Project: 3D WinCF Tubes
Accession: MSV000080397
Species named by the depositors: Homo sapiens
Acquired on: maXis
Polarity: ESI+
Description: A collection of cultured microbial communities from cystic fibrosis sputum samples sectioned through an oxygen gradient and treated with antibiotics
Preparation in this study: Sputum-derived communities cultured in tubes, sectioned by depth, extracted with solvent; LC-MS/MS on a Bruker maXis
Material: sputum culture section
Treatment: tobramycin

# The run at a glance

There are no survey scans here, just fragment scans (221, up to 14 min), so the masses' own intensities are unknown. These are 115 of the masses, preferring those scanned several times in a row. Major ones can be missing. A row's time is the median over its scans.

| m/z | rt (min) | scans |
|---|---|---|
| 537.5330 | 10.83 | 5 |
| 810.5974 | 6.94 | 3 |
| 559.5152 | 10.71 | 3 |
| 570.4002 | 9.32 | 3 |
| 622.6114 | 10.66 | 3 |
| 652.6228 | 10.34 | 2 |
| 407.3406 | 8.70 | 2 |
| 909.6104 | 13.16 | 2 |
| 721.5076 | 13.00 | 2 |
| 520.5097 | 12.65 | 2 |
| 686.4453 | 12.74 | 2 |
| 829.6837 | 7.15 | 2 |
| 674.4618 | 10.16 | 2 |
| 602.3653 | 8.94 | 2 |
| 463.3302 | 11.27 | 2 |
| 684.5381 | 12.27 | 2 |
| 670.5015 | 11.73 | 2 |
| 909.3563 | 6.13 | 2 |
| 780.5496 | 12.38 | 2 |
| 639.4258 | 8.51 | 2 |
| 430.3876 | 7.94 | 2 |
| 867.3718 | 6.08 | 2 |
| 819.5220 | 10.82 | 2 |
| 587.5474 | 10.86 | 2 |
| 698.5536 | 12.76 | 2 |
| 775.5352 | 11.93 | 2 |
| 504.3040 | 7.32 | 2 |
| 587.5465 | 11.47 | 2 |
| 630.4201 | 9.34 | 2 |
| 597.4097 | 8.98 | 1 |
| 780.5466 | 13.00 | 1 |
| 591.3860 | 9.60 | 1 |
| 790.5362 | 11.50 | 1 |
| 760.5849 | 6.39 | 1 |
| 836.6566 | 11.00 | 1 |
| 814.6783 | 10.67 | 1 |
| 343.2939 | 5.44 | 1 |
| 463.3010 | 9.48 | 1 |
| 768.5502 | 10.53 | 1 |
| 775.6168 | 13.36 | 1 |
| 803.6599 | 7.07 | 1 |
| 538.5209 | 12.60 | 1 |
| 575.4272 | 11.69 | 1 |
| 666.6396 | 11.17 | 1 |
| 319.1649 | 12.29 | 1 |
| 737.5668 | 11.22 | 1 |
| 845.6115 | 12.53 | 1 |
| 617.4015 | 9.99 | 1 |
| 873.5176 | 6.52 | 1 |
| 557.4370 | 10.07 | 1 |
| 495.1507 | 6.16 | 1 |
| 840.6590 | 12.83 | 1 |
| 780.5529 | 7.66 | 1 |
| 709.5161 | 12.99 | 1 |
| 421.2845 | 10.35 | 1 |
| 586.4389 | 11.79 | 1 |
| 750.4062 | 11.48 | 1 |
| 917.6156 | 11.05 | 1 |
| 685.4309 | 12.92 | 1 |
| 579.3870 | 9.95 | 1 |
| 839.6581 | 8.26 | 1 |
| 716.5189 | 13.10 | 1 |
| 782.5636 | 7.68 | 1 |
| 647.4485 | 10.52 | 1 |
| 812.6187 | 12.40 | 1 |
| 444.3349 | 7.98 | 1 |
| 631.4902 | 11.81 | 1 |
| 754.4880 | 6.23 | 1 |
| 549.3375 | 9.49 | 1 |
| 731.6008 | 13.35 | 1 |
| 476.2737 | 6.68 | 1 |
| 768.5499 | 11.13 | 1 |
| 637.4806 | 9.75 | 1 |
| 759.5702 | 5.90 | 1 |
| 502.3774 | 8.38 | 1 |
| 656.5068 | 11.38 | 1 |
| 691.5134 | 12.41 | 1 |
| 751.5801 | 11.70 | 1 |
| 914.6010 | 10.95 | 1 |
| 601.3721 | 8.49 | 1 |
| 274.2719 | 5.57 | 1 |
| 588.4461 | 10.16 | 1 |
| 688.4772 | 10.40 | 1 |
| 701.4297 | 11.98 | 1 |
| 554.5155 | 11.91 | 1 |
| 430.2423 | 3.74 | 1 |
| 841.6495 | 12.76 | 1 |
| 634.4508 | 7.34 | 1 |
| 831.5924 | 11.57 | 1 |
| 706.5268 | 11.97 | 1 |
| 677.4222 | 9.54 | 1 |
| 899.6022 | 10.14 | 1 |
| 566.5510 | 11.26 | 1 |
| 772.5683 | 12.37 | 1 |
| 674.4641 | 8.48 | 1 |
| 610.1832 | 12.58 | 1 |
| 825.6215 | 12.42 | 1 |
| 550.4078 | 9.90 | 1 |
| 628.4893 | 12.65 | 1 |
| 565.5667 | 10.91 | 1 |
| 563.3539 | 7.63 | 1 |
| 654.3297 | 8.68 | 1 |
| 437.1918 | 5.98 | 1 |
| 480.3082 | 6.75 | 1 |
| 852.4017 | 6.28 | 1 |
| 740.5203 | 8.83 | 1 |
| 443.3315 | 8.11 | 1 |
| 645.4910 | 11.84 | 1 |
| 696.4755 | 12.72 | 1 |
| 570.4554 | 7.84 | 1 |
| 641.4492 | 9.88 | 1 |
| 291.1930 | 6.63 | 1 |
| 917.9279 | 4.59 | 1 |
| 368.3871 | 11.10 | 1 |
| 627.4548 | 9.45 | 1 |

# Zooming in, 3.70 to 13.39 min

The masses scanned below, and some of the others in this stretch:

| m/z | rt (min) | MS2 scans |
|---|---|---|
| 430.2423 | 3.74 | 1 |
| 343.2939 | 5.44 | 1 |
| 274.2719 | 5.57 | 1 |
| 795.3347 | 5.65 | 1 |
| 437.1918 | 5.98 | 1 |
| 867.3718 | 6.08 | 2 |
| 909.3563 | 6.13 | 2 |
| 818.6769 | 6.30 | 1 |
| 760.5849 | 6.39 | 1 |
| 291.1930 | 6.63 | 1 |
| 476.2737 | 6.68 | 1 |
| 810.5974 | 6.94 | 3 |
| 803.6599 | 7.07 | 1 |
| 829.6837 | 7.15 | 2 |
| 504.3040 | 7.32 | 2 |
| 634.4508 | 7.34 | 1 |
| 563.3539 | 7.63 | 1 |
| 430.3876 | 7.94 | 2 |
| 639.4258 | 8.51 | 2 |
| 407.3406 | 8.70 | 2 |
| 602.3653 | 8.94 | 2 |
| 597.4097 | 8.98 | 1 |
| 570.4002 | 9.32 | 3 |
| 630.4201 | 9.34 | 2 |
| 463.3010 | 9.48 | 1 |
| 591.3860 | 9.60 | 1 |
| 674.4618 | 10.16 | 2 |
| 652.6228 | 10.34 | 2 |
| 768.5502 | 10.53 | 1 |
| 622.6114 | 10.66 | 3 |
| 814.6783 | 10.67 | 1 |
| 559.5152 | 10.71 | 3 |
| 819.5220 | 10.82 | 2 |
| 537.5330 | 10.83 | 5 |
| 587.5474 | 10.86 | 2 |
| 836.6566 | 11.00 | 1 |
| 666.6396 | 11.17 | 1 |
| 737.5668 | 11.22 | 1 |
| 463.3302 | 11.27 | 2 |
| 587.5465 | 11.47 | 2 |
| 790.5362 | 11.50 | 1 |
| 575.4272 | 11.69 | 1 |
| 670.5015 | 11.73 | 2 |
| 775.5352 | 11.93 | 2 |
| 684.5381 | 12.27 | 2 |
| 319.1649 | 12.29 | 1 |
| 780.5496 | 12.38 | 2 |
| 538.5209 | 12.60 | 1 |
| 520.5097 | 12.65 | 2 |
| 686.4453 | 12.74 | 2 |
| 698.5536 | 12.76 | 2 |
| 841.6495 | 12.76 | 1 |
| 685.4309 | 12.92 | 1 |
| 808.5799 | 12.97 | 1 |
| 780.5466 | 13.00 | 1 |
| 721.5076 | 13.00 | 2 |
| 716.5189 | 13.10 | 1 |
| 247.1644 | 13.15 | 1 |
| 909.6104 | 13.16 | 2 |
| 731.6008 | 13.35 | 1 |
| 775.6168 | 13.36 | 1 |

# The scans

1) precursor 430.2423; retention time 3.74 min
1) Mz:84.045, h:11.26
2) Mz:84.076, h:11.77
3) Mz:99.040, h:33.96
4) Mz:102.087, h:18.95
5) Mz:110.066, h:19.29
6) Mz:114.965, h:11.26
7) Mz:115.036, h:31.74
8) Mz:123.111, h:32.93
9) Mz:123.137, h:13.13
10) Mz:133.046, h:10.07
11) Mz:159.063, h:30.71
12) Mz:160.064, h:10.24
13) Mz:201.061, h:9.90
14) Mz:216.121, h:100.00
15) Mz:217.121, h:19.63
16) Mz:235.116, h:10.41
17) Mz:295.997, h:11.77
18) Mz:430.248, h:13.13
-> Ion formula probably C21H36NO8+. This scan alone may not settle the call. Some main peaks are unassigned, so the spectrum may be mixed.

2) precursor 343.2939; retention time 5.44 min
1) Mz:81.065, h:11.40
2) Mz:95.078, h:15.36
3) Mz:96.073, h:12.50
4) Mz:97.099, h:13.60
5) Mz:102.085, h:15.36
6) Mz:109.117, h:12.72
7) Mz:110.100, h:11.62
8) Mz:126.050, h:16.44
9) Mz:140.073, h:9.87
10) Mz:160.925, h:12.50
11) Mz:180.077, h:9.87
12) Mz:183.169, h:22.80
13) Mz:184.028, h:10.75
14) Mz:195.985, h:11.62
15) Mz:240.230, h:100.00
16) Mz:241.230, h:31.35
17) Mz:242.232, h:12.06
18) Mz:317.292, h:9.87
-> Ion formula probably C19H39N2O3+. Some main peaks are unassigned, so the spectrum may be mixed.

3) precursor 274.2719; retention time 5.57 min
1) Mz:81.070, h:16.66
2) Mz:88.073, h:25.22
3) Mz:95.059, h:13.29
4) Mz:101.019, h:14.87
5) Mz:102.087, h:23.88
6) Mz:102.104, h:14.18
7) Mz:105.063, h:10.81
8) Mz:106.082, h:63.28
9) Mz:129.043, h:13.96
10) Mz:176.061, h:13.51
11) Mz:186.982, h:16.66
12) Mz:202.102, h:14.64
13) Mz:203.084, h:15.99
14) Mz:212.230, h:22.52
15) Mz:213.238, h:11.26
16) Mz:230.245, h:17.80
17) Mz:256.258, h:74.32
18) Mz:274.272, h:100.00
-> Composition C16H36NO2+; not identified further. This scan alone may not settle the call. Some main peaks are unassigned, so the spectrum may be mixed.

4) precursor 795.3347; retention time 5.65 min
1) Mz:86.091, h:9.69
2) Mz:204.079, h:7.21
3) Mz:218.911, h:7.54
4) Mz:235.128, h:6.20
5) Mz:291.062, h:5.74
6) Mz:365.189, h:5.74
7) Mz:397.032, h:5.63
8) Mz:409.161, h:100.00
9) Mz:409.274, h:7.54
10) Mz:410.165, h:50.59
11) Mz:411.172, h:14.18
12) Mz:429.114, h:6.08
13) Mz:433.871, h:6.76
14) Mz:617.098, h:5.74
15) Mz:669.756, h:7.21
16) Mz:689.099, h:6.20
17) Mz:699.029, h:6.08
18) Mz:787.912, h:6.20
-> Ion formula probably C44H52NaO12+. Another ion of the same compound would help confirm this. (p = 0.67).
Annotated peaks: 235.128 C12H20NaO3+; 409.274 C27H37O3+

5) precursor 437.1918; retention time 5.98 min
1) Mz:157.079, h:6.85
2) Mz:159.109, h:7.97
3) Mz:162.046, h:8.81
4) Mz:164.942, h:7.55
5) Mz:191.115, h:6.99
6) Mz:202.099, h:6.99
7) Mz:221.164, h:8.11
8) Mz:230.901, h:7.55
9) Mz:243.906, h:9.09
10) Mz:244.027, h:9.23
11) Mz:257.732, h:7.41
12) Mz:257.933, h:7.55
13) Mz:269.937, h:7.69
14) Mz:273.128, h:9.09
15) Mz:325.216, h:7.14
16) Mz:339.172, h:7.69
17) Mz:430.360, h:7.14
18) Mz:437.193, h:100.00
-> Ion formula probably C24H30NaO6+. This scan alone may not settle the call.

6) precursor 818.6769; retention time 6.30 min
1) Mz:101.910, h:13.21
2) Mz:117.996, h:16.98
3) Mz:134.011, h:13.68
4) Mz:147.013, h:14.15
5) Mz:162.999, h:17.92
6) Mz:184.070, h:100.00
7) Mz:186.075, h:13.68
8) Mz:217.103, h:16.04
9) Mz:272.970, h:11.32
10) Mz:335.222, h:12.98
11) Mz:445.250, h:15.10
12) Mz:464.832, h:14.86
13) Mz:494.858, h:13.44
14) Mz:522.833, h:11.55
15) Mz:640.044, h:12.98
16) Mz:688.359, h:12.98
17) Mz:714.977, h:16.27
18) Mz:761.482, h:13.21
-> Ion formula probably C46H94N2O7P+. The selected precursor is its M+1 isotope peak.

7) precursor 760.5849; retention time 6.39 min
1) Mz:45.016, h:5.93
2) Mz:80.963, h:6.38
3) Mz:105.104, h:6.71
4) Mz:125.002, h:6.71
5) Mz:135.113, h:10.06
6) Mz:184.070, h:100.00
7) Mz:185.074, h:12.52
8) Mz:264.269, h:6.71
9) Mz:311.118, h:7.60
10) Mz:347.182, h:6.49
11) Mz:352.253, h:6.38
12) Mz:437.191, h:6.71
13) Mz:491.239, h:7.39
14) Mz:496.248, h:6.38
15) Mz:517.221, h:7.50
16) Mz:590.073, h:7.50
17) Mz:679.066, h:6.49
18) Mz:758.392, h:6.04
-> Composition C42H83NO8P+; not identified further.

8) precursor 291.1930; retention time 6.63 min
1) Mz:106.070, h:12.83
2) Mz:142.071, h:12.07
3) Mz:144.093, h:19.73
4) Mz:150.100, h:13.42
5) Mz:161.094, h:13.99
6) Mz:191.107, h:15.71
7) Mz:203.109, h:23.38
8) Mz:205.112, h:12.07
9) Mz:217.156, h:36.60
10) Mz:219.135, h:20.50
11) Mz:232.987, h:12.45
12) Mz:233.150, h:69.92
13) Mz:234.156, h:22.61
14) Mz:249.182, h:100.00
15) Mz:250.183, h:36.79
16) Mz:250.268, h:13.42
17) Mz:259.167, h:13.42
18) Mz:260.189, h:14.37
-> Composition C18H27O3+; not identified further. This scan alone may not settle the call. Some main peaks are unassigned, so the spectrum may be mixed.

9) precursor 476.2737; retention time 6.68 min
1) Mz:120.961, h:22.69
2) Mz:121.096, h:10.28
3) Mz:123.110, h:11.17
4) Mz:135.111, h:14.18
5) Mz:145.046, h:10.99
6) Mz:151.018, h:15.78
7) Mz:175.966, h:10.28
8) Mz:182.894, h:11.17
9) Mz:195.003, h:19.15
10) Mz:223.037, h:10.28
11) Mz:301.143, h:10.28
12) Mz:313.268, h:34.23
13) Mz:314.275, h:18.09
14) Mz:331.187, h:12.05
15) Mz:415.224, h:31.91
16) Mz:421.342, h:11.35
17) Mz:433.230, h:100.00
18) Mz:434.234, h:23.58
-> Tentatively the lipid LPE 16:0 (C21H44NO7P, [M+Na]+). (p = 0.58).
Annotated peaks: 145.046 C4H10NaO4+; 195.003 C3H9NaO6P+; 301.143 C11H26O7P+ loss of C10H18NNa; 415.224 C19H37NaO6P+ loss of C2H7NO; 433.230 C19H39NaO7P+ loss of C2H5N

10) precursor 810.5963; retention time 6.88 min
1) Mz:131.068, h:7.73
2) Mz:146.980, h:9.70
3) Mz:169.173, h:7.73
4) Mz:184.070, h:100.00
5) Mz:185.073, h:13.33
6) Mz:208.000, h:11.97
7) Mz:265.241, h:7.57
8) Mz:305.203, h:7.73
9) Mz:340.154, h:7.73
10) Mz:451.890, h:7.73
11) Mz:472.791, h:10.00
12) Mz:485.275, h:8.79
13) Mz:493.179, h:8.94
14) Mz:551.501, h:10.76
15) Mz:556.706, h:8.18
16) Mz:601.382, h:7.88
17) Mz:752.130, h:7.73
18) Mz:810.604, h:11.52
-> Ion formula probably C46H85NO8P+.

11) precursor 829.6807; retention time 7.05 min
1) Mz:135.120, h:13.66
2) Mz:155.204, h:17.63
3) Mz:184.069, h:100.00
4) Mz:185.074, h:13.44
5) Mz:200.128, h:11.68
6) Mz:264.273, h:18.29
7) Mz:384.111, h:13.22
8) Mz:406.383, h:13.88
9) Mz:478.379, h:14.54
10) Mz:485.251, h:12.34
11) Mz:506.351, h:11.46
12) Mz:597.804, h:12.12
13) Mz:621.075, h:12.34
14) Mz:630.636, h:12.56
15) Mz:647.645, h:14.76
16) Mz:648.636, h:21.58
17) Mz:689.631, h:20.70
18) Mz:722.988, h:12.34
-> Ion formula probably C47H94N2O7P+.

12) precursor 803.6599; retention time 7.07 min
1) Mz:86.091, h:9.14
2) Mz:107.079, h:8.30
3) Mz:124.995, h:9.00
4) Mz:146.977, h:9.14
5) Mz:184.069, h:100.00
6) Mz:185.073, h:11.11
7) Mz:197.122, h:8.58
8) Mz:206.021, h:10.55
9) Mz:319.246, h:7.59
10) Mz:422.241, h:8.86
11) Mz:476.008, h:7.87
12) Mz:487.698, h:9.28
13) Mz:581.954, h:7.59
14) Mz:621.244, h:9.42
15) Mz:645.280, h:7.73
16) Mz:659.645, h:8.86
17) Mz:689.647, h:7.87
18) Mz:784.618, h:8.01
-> Ion formula probably C45H92N2O7P+.

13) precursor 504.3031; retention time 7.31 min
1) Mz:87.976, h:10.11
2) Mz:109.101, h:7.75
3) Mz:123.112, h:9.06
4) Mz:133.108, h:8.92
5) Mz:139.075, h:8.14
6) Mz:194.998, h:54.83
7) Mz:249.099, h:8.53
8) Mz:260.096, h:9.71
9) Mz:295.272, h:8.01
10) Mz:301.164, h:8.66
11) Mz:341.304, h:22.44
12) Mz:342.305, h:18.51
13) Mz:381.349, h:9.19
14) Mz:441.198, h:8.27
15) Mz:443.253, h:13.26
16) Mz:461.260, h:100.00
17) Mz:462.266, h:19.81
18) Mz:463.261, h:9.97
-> Probably LPE 18:0, C23H48NO7P, as [M+Na]+. (p = 0.73).
Annotated peaks: 109.101 C8H13+; 139.075 C8H11O2+; 341.304 C21H41O3+ loss of C2H7NNaO4P; 443.253 C21H41NaO6P+ loss of C2H7NO; 461.260 C21H43NaO7P+ loss of C2H5N

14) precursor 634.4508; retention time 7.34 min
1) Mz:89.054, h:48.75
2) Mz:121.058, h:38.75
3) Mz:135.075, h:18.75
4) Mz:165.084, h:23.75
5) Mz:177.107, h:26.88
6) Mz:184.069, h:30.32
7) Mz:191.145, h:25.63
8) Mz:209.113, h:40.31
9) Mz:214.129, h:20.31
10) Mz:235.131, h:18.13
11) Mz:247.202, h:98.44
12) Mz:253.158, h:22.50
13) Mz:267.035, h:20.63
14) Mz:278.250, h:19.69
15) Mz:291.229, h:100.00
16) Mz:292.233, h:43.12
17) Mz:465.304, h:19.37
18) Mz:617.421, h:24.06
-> Ion formula probably C33H64NO10+. This scan alone may not settle the call. Some main peaks are unassigned, so the spectrum may be mixed.

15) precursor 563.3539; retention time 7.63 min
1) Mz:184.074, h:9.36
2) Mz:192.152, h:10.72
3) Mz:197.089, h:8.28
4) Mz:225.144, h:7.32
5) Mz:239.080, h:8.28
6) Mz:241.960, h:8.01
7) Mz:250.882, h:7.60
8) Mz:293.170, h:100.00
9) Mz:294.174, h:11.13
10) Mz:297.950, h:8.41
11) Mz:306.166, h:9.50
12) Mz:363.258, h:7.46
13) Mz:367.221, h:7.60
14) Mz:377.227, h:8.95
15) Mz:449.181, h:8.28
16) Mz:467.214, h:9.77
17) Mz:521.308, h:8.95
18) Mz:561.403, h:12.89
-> Composition C30H52NaO8+; not identified further. This scan alone may not settle the call. (p = 0.94).
Annotated peaks: 225.144 C11H22NaO3+; 293.170 C15H26NaO4+; 377.227 C20H34NaO5+ loss of C10H18O3; 521.308 C27H46NaO8+ loss of C3H6

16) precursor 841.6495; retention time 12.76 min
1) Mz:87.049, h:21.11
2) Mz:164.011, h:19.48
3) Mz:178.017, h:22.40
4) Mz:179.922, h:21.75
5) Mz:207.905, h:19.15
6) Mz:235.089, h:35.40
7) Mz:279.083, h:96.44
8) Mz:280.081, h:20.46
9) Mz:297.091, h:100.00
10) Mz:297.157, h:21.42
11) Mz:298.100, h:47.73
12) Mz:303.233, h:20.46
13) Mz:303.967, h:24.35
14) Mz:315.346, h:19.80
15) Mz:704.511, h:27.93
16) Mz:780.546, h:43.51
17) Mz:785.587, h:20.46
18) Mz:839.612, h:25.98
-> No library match. No formula scored well. Neutral losses: C4H8 to 785.587.

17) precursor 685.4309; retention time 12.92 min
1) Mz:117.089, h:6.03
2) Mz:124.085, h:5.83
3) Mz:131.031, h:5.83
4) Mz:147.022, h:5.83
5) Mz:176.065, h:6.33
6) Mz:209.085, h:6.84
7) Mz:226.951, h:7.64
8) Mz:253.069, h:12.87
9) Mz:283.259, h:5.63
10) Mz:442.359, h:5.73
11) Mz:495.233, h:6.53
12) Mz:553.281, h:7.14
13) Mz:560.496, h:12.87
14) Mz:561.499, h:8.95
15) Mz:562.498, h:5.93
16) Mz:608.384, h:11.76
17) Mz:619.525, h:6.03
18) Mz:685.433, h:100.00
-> Composition C42H63NaO4P+; not identified further. Another ion of the same compound would help confirm this.

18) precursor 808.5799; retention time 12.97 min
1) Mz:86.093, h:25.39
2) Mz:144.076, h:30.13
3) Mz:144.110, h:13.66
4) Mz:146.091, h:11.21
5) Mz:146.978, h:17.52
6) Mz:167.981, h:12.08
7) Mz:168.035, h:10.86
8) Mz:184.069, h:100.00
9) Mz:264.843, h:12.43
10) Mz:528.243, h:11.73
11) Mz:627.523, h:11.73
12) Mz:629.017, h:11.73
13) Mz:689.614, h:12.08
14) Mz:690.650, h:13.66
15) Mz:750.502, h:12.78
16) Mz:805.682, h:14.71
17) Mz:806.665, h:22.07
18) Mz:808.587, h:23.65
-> Ion formula probably C44H84NNaO8P+. This scan alone may not settle the call.

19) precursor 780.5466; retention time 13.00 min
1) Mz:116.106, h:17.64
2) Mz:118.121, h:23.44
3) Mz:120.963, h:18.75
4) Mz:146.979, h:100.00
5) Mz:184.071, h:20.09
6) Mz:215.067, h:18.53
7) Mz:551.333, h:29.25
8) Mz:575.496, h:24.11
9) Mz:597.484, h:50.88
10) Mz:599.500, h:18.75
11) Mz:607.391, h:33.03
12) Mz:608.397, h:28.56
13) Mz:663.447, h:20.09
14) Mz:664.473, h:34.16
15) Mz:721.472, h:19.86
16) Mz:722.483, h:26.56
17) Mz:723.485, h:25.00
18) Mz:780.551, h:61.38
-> Ion formula probably C42H80NNaO8P+. This scan alone may not settle the call. (p = 0.65).
Annotated peaks: 116.106 C6H14NO+; 118.121 C6H16NO+; 721.472 C39H71NaO8P+ loss of C3H9N; 723.485 C39H73NaO8P+ loss of C3H7N; 780.551 C42H80NNaO8P+ (precursor)

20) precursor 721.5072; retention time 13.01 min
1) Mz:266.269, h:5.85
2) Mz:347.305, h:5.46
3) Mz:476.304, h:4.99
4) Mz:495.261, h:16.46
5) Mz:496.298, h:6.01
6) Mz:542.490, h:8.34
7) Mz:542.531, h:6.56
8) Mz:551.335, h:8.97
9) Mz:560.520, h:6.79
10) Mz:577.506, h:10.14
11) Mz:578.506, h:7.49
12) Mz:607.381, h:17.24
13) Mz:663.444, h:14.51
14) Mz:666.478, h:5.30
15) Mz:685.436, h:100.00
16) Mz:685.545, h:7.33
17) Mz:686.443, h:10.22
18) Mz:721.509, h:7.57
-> Ion formula probably C44H70N2O4P+. Another ion of the same compound would help confirm this. Some main peaks are unassigned, so the spectrum may be mixed.

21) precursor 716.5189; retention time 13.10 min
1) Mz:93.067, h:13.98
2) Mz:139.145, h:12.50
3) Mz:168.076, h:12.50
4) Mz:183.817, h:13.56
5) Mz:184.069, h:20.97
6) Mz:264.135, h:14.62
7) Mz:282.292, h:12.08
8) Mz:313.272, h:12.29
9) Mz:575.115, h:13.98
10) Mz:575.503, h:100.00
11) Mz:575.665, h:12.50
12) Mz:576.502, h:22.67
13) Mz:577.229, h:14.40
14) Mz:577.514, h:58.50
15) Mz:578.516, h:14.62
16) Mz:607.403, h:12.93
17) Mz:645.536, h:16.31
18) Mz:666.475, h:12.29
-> Ion formula probably C39H75NO8P+. (p = 0.88). Likely class: Glycerophospholipids.
Annotated peaks: 264.135 C11H23NO4P+; 313.272 C19H37O3+; 575.503 C37H67O4+ loss of C2H8NO4P

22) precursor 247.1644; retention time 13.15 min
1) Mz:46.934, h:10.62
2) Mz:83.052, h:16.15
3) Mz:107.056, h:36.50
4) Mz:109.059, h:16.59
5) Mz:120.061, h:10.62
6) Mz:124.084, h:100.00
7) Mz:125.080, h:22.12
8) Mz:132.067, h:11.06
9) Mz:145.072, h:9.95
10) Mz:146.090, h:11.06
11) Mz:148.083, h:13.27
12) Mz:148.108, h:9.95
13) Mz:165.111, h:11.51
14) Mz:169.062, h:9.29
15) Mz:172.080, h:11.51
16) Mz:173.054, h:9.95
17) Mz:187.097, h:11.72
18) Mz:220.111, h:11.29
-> Ion formula probably C12H19N6+. This scan alone may not settle the call. Some main peaks are unassigned, so the spectrum may be mixed.

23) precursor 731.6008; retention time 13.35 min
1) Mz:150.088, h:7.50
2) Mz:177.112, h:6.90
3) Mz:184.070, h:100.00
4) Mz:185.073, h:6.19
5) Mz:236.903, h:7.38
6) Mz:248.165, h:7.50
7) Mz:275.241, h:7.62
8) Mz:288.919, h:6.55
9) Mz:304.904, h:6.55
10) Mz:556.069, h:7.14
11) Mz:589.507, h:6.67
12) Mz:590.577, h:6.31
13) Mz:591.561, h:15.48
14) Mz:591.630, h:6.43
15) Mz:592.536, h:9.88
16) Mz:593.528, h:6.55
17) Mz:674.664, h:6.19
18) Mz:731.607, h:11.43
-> Composition C41H84N2O6P+; not identified further. This scan alone may not settle the call.

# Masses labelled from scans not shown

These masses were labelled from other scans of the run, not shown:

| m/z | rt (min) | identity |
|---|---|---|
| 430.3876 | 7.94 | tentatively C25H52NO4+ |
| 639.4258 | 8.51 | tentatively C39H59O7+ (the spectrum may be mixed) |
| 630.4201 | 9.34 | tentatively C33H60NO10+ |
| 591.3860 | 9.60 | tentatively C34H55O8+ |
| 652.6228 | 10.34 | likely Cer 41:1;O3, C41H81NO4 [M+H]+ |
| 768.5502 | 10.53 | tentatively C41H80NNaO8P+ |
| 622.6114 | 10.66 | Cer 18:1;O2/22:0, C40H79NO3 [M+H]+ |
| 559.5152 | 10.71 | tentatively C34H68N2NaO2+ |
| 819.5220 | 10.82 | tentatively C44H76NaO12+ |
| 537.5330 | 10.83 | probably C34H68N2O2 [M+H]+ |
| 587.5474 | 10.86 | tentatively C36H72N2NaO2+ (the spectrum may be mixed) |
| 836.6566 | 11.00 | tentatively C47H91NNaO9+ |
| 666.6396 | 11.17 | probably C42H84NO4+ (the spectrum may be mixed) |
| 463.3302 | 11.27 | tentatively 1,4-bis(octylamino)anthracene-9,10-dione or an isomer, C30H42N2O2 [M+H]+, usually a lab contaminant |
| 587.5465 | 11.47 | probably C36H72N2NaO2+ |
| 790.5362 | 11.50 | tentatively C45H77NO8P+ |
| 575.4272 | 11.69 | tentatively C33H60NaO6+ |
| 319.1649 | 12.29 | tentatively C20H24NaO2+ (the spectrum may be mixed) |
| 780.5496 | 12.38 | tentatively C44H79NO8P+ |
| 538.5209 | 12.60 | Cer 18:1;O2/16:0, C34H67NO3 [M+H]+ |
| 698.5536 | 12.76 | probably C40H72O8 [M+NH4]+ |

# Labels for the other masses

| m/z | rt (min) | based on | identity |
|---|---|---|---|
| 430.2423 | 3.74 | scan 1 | tentatively C21H36NO8+ (the spectrum may be mixed) |
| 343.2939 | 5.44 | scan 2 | tentatively C19H39N2O3+ (the spectrum may be mixed) |
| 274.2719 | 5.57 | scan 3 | probably C16H36NO2+ (the spectrum may be mixed) |
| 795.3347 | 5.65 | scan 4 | tentatively C44H52NaO12+ |
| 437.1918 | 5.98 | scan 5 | tentatively C24H30NaO6+ |
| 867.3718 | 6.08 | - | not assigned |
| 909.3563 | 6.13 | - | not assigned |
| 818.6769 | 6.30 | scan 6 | perhaps an isotope peak of C46H94N2O7P+ |
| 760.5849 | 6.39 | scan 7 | probably C42H83NO8P+ |
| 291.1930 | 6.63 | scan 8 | probably C18H27O3+ (the spectrum may be mixed) |
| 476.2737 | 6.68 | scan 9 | tentatively LPE 16:0, C21H44NO7P [M+Na]+ |
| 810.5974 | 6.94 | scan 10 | tentatively C46H85NO8P+ |
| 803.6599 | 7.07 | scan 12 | tentatively C45H92N2O7P+ |
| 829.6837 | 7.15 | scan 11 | tentatively C47H94N2O7P+ |
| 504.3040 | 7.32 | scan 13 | likely LPE 18:0, C23H48NO7P [M+Na]+ |
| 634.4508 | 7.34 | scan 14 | tentatively C33H64NO10+ (the spectrum may be mixed) |
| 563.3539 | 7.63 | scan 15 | probably C30H52NaO8+ |
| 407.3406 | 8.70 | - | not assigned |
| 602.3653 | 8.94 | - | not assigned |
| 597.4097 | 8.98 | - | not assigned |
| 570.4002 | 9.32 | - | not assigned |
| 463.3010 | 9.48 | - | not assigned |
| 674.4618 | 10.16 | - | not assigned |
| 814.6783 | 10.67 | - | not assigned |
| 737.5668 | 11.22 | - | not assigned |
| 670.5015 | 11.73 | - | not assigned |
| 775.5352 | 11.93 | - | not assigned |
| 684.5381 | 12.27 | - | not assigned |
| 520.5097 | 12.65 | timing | probably [M+H-H2O]+ of the molecule that gives 538.5209 (Cer 18:1;O2/16:0) |
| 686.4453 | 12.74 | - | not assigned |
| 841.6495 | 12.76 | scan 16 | not assigned |
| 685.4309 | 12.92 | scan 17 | probably C42H63NaO4P+ |
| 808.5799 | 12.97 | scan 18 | tentatively C44H84NNaO8P+ |
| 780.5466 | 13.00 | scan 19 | tentatively C42H80NNaO8P+ |
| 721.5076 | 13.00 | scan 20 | tentatively C44H70N2O4P+ (the spectrum may be mixed) |
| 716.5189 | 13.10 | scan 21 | tentatively C39H75NO8P+ |
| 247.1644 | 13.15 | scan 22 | tentatively C12H19N6+ (the spectrum may be mixed) |
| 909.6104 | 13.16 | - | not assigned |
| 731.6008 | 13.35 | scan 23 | probably C41H84N2O6P+ |
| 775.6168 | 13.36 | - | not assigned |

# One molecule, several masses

- At 12.60 min, 2 masses probably come from one molecule, Cer 18:1;O2/16:0 (C34H67NO3): 538.5209 [M+H]+ and 520.5097 [M+H-H2O]+.